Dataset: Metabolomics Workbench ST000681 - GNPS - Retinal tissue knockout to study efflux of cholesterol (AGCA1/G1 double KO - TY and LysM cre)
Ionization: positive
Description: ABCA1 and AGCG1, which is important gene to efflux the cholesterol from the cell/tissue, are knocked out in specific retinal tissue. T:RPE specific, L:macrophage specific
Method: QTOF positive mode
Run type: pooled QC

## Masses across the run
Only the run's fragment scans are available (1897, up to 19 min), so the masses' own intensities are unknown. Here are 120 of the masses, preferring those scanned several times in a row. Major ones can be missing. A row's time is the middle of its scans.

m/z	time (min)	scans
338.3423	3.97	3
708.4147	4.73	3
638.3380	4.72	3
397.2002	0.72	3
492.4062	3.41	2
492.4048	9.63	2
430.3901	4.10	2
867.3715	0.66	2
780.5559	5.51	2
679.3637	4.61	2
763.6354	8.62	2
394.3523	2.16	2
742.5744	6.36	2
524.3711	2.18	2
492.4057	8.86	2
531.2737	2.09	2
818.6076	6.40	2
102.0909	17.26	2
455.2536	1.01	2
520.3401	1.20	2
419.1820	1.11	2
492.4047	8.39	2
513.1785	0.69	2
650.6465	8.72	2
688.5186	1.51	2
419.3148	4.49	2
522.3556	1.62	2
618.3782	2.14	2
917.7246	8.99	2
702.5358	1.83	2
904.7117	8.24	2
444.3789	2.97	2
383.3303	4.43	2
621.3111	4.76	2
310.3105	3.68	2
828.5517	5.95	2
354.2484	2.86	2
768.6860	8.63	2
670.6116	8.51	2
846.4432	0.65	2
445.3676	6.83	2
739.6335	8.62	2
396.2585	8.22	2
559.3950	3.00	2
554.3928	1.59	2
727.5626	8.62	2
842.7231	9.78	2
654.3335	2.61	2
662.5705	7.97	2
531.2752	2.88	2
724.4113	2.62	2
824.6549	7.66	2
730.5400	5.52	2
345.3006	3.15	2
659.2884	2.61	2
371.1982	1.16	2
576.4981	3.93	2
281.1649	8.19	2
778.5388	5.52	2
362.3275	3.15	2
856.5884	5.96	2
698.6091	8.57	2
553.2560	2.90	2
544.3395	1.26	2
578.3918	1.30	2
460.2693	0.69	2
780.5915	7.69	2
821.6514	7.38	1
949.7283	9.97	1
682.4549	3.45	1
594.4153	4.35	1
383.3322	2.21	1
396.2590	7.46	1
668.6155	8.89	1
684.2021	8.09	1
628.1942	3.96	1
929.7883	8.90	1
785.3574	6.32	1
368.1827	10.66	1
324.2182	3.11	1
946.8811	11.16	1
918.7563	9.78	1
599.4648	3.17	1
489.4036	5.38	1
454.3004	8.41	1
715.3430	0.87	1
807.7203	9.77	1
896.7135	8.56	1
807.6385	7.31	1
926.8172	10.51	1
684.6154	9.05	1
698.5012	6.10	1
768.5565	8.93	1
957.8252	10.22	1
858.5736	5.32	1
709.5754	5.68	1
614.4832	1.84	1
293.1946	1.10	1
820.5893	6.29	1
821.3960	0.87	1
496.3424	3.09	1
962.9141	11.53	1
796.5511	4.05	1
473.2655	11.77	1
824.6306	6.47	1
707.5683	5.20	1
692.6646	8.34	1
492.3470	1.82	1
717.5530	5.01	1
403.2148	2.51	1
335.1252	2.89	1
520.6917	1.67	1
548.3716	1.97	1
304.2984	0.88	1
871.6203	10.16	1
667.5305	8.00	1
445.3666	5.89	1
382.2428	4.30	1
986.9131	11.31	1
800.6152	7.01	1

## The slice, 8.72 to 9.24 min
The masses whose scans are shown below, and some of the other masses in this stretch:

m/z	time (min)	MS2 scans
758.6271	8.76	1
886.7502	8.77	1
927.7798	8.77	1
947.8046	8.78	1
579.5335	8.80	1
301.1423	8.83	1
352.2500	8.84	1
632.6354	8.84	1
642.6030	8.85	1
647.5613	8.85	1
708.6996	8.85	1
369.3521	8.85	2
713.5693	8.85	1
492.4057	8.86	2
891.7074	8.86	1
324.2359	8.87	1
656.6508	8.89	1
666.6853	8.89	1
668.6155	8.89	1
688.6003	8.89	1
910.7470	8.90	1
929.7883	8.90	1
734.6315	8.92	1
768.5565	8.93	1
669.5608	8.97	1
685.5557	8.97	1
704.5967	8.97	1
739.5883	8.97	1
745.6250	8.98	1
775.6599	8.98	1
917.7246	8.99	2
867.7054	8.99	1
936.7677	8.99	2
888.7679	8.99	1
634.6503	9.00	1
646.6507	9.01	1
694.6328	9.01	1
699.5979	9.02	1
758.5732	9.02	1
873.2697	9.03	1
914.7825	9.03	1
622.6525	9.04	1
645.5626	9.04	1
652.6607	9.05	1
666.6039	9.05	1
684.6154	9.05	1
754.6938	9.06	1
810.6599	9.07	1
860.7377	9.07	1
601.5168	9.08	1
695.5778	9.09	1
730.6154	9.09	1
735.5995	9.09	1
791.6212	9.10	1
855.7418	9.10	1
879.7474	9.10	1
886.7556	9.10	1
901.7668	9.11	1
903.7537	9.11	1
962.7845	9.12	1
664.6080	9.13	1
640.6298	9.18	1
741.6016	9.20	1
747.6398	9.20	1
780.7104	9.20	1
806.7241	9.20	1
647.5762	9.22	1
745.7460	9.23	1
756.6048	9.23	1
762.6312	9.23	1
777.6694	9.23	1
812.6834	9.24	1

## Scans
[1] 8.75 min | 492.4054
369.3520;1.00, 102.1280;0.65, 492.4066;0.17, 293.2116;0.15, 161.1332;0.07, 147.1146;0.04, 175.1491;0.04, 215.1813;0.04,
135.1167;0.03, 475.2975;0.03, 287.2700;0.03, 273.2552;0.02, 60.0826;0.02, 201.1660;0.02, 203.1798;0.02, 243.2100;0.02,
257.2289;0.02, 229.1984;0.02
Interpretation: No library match. Ranked ion formulas (unconfirmed): C30H54NO4+, score 0.86. The first would be C30H53NO4 as [M+H]+. Under C30H54NO4+: assigned product ions: 369.3520 C27H45+, 293.2116 C18H29O3+, 161.1332 C12H17+, 102.1280 C6H16N+.

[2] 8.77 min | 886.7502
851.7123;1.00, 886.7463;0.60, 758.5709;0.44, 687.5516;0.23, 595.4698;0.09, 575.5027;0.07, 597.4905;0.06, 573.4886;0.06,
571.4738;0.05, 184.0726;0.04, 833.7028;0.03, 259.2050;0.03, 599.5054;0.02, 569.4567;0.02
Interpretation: Tentative composition C55H100NO7+.
Peak assignments:
  571.4738 = C37H63O4+
  573.4886 = C37H65O4+
  575.5027 = C37H67O4+
  687.5516 = C43H75O6+ loss of C12H25NO
  851.7123 = C55H95O6+ loss of H2O + NH3
  886.7463 = precursor

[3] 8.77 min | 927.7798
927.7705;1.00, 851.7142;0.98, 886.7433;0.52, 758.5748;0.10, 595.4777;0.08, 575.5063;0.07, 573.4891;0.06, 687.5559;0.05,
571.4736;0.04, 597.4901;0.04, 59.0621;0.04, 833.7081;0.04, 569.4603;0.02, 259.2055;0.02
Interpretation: Tentative composition C57H103N2O7+. Another ion of the same compound would help confirm this. Confidence 0.81.
Peak assignments:
  571.4736 = C37H63O4+
  573.4891 = C37H65O4+
  597.4901 = C39H65O4+
  687.5559 = C43H75O6+
  851.7142 = C55H95O6+ loss of C2H8N2O
  927.7705 = precursor

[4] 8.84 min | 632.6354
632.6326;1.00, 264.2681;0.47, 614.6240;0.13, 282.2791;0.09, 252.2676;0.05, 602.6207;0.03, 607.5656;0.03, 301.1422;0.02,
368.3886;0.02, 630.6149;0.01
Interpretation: Composition C42H82NO2+; not identified further. Confidence 1.00. Likely class: Sphingolipids.
Peak assignments:
  252.2676 = C17H34N+
  264.2681 = C18H34N+
  282.2791 = C18H36NO+
  368.3886 = C24H50NO+
  602.6207 = C41H80NO+ loss of CH2O
  614.6240 = C42H80NO+ loss of H2O
  632.6326 = precursor

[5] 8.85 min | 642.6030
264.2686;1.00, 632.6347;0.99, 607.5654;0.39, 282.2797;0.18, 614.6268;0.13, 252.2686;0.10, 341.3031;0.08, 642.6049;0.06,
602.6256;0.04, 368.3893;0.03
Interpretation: Composition C39H80NO5+; not identified further. Confidence 1.00. Likely class: Glycerolipids.
Peak assignments:
  252.2686 = C17H34N+
  264.2686 = C18H34N+
  282.2797 = C18H36NO+
  341.3031 = C21H41O3+
  607.5654 = C39H75O4+ loss of H2O + NH3
  642.6049 = precursor

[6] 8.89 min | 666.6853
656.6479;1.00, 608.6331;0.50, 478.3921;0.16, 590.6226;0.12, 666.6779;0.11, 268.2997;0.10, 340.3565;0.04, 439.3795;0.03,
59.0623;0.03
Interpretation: Reads as inorganic or metal-containing ion. Confidence 0.80.

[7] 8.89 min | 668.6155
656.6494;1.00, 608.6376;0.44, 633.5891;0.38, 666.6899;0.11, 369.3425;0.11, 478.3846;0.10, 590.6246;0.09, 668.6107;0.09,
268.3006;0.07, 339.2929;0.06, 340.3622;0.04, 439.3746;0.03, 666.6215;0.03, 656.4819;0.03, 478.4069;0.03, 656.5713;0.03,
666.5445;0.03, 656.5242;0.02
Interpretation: Tentative composition C41H82NO5+. A better scan would help confirm this. Much of the strong signal is not assigned to this ion.

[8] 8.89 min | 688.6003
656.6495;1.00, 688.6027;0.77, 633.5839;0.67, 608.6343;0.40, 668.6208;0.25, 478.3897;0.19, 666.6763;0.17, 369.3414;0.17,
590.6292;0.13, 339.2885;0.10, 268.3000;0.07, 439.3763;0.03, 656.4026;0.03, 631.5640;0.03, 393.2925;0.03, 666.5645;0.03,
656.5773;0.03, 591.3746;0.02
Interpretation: Reads as inorganic or metal-containing ion. Confidence 0.80.

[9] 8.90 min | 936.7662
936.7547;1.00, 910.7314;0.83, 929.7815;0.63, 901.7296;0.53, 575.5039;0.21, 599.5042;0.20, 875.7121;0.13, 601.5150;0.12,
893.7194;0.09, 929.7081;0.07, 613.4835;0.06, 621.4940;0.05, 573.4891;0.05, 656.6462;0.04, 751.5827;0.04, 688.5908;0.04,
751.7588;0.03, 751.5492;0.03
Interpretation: Tentative composition C57H103NNaO7+. Another ion of the same compound would help confirm this.

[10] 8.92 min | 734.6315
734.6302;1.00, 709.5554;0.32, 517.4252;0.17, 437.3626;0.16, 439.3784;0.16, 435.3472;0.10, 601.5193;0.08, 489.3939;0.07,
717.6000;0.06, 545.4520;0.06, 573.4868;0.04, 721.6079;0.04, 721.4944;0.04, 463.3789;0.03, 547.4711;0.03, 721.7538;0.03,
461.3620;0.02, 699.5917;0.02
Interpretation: triacylglycerol; TG 42:3; C45H80O6; [M+NH4]+.
Peak assignments:
  435.3472 = C27H47O4+
  437.3626 = C27H49O4+
  439.3784 = C27H51O4+
  461.3620 = C29H49O4+
  463.3789 = C29H51O4+
  489.3939 = C31H53O4+
  517.4252 = C33H57O4+
  547.4711 = C35H63O4+ loss of C10H21NO2
  573.4868 = C37H65O4+ loss of C8H19NO2
  601.5193 = C39H69O4+ loss of C6H15NO2
  699.5917 = C45H79O5+ loss of H2O + NH3
  717.6000 = C45H81O6+ loss of NH3
  734.6302 = precursor

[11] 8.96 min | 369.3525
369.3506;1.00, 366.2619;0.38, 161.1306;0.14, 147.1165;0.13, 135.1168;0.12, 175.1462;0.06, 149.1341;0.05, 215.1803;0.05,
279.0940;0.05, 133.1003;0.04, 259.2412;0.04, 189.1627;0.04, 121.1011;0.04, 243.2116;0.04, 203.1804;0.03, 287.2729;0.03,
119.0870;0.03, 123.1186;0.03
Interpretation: Composition C27H45+; not identified further. Possibly formed in the source.

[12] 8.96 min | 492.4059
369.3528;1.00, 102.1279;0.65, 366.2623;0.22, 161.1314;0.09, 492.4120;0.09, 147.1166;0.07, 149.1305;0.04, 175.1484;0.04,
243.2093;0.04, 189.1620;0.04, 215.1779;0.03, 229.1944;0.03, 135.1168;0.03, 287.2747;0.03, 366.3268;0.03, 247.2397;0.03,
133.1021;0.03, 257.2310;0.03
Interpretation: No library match. Ranked ion formulas (unconfirmed): C30H54NO4+, score 0.87. The first would be C30H53NO4 as [M+H]+. Under C30H54NO4+: fragment formulas: 369.3528 C27H45+, 366.2623 C21H36NO4+, 175.1484 C13H19+, 161.1314 C12H17+, 147.1166 C11H15+, 102.1279 C6H16N+.

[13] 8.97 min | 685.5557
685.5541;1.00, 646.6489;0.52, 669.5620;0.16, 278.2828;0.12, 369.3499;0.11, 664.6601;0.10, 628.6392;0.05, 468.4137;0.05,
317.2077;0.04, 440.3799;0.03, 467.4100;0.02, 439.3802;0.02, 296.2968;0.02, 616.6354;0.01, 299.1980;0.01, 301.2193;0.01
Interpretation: Tentative composition C45H74NaO3+. Another ion of the same compound would help confirm this.

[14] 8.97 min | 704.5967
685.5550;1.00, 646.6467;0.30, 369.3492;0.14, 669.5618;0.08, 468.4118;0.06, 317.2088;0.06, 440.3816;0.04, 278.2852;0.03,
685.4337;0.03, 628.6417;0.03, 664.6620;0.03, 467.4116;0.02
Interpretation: Composition C47H78NO3+; not identified further. A better scan would help confirm this. Much of the strong signal is not assigned to this ion.

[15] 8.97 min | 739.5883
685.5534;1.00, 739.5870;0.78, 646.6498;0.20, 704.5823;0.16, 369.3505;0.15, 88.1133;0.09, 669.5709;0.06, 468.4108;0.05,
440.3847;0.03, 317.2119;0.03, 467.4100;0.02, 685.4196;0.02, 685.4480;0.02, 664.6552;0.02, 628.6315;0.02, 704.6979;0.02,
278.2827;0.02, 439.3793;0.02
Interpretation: Comes out with scan 10, and the two masses fit one molecule, C45H80O6, as [M+NH4]+ there and [M+Na]+ here. That would make the ion C45H80NaO6+.

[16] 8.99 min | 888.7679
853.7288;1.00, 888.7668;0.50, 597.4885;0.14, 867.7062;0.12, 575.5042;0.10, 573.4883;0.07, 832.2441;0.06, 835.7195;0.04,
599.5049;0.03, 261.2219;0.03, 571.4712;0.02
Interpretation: C55H102NO7+; most likely C55H98O7 as [M+NH4]+. No structure assigned. Confidence 0.97.
Peak assignments:
  573.4883 = C37H65O4+
  575.5042 = C37H67O4+
  835.7195 = C55H95O5+ loss of 2 H2O + NH3
  853.7288 = C55H97O6+ loss of H2O + NH3
  888.7668 = precursor

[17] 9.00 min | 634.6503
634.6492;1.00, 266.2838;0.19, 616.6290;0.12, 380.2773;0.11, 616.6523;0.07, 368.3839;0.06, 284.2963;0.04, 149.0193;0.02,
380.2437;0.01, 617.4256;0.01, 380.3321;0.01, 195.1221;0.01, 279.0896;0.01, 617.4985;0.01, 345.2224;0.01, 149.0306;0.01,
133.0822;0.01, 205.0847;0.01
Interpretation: Composition C42H84NO2+; not identified further. Another ion of the same compound would help confirm this.

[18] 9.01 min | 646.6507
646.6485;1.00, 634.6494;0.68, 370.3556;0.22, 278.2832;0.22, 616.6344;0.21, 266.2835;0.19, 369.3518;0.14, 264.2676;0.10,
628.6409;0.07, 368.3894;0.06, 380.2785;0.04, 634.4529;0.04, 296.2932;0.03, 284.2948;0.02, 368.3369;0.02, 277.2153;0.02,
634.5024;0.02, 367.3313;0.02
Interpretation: C43H84NO2+; most likely C43H85NO3 as [M+H-H2O]+. No structure assigned. Confidence 0.77.
Peak assignments:
  264.2676 = C18H34N+
  266.2835 = C18H36N+
  278.2832 = C19H36N+
  296.2932 = C19H38NO+
  368.3894 = C24H50NO+
  628.6409 = C43H82NO+ loss of H2O
  646.6485 = precursor

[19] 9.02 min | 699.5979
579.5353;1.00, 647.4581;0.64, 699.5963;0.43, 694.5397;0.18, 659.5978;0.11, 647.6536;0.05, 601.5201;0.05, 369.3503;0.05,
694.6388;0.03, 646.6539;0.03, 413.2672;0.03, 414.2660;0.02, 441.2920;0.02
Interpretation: Reads as inorganic or metal-containing ion. A better scan would help confirm this. Confidence 0.75.

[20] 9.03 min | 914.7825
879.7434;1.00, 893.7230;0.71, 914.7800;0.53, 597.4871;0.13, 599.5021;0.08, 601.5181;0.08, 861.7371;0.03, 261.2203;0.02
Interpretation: Tentative composition C57H104NO7+.
Peak assignments:
  597.4871 = C39H65O4+
  599.5021 = C39H67O4+
  601.5181 = C39H69O4+
  879.7434 = C57H99O6+ loss of H2O + NH3
  914.7800 = precursor

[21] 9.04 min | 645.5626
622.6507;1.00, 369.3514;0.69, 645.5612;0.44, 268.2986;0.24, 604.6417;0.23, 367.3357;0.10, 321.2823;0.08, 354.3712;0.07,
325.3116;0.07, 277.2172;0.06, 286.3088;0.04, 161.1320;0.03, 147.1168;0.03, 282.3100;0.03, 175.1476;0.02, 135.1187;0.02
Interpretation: Composition C45H73O2+; not identified further. Much of the strong signal is not assigned to this ion.

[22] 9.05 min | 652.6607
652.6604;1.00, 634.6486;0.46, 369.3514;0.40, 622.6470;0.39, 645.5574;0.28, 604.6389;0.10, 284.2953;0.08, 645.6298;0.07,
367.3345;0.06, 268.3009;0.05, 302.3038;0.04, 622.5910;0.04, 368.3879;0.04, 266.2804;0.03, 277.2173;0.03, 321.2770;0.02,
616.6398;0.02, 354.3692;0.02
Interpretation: C42H86NO3+; most likely C42H85NO3 as [M+H]+. No structure assigned. Confidence 0.97. Likely class: Sphingolipids.
Peak assignments:
  268.3009 = C18H38N+
  284.2953 = C18H38NO+
  302.3038 = C18H40NO2+
  321.2770 = C21H37O2+
  368.3879 = C24H50NO+
  604.6389 = C41H82NO+ loss of CH4O2
  616.6398 = C42H82NO+ loss of 2 H2O
  622.6470 = C41H84NO2+ loss of CH2O
  634.6486 = C42H84NO2+ loss of H2O
  652.6604 = precursor

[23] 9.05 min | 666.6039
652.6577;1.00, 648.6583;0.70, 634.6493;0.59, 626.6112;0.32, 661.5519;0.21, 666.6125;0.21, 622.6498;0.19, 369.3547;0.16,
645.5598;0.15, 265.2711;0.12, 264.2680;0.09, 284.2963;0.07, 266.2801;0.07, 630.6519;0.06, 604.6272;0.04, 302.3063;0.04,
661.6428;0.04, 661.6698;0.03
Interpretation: Reads as inorganic or metal-containing ion. Confidence 0.65.

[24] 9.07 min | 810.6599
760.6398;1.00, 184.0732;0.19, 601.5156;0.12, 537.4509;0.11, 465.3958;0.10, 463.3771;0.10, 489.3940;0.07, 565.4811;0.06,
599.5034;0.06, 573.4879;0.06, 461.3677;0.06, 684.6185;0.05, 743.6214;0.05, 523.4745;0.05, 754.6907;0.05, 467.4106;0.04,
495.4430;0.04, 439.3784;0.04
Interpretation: Tentative composition C51H88NO6+.

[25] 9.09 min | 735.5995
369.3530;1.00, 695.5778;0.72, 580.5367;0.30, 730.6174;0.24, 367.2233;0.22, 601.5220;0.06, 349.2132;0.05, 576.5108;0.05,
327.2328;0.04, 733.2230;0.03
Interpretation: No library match. Ranked ion formulas (unconfirmed): C40H84N2O7P+, score 0.22.

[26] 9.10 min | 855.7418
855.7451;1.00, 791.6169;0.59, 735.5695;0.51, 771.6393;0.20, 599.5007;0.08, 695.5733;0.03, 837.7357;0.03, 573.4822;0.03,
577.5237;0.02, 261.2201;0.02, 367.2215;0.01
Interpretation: Tentative composition C55H99O6+. A better scan would help confirm this. Much of the strong signal is not assigned to this ion.

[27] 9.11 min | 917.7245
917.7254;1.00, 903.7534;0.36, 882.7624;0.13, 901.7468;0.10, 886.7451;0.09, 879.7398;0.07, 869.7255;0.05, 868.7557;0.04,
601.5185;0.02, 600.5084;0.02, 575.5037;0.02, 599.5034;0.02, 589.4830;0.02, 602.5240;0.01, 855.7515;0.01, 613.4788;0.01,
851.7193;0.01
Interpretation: Tentative composition C57H98NaO7+. Another ion of the same compound would help confirm this.

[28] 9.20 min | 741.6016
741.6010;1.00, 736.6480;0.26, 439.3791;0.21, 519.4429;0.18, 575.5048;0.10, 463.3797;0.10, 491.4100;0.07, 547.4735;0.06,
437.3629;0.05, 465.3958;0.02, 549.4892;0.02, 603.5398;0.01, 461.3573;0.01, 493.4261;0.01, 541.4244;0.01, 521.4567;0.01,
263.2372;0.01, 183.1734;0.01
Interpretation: Tentative composition C45H82NaO6+. A better scan would help confirm this. Confidence 0.89.
Peak assignments:
  437.3629 = C27H49O4+
  439.3791 = C27H51O4+
  463.3797 = C29H51O4+
  465.3958 = C29H53O4+
  491.4100 = C31H55O4+
  519.4429 = C33H59O4+
  547.4735 = C35H63O4+ loss of C10H19NaO2
  549.4892 = C35H65O4+ loss of C10H17NaO2
  575.5048 = C37H67O4+ loss of C8H15NaO2
  741.6010 = precursor

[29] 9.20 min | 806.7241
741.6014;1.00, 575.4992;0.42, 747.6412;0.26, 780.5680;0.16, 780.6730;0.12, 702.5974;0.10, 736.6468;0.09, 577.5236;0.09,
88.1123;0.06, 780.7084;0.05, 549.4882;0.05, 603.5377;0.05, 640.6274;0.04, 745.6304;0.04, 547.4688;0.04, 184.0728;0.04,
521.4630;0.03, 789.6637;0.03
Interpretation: Tentative composition C50H96NO6+. Much of the strong signal is not assigned to this ion.

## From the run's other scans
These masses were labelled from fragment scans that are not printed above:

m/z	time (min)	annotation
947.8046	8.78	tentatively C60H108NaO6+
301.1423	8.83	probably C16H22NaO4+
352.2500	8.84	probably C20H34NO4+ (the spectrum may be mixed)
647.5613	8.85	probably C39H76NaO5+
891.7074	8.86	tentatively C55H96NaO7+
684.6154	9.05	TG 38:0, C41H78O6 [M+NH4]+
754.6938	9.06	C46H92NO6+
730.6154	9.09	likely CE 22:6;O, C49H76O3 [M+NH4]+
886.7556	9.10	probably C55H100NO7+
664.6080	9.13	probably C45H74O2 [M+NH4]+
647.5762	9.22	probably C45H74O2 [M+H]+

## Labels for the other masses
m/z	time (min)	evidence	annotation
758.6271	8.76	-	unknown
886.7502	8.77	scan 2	tentatively C55H100NO7+
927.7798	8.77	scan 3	tentatively C57H103N2O7+
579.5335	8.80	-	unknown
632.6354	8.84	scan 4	C42H82NO2+
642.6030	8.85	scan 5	C39H80NO5+
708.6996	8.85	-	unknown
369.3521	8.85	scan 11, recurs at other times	probably C27H45+ (perhaps background, or a peak's tail)
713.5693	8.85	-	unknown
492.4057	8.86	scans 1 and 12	unknown
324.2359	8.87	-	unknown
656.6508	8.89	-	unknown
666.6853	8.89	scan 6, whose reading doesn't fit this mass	unknown
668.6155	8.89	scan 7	tentatively C41H82NO5+ (the spectrum may be mixed)
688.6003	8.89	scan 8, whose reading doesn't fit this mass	unknown
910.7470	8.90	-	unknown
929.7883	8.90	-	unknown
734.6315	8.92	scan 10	TG 42:3, C45H80O6 [M+NH4]+
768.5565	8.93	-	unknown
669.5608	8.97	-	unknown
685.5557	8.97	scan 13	tentatively C45H74NaO3+
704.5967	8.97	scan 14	probably C47H78NO3+ (the spectrum may be mixed)
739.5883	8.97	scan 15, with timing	probably [M+Na]+ of the molecule that gives 734.6315 (TG 42:3)
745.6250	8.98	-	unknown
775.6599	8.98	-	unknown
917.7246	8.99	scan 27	tentatively C57H98NaO7+
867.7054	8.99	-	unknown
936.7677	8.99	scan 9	tentatively C57H103NNaO7+
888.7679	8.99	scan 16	probably C55H98O7 [M+NH4]+
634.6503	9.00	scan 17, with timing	probably [M+H-H2O]+ of the molecule that gives 652.6607 (C42H85NO3)
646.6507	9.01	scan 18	probably C43H85NO3 [M+H-H2O]+
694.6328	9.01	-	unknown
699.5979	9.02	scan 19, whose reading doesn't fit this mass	unknown
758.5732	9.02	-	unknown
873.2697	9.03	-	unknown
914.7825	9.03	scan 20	tentatively C57H104NO7+
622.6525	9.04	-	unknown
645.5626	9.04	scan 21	probably C45H73O2+ (the spectrum may be mixed)
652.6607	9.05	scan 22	probably C42H85NO3 [M+H]+
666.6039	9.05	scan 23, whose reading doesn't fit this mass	unknown
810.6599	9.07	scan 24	tentatively C51H88NO6+
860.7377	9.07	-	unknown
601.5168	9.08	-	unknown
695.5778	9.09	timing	probably [M+H-H2O]+ of the molecule that gives 730.6154 (likely CE 22:6;O)
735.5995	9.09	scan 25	unknown
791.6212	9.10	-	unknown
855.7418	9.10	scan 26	tentatively C55H99O6+ (the spectrum may be mixed)
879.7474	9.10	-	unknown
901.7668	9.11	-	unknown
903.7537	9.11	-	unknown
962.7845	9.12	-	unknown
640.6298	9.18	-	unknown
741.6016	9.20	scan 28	tentatively C45H82NaO6+
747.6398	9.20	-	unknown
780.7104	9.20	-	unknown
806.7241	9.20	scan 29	tentatively C50H96NO6+ (the spectrum may be mixed)
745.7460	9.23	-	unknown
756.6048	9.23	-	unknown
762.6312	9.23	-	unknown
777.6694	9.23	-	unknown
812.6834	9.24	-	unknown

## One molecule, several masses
- At 8.92 min, 2 masses probably come from one molecule, TG 42:3 (C45H80O6): 734.6315 [M+NH4]+ and 739.5883 [M+Na]+.
- At 9.05 min, 2 masses probably come from one molecule, C42H85NO3: 652.6607 [M+H]+ and 634.6503 [M+H-H2O]+.
- At 9.09 min, 2 masses probably come from one molecule, likely CE 22:6;O (C49H76O3): 730.6154 [M+NH4]+ and 695.5778 [M+H-H2O]+.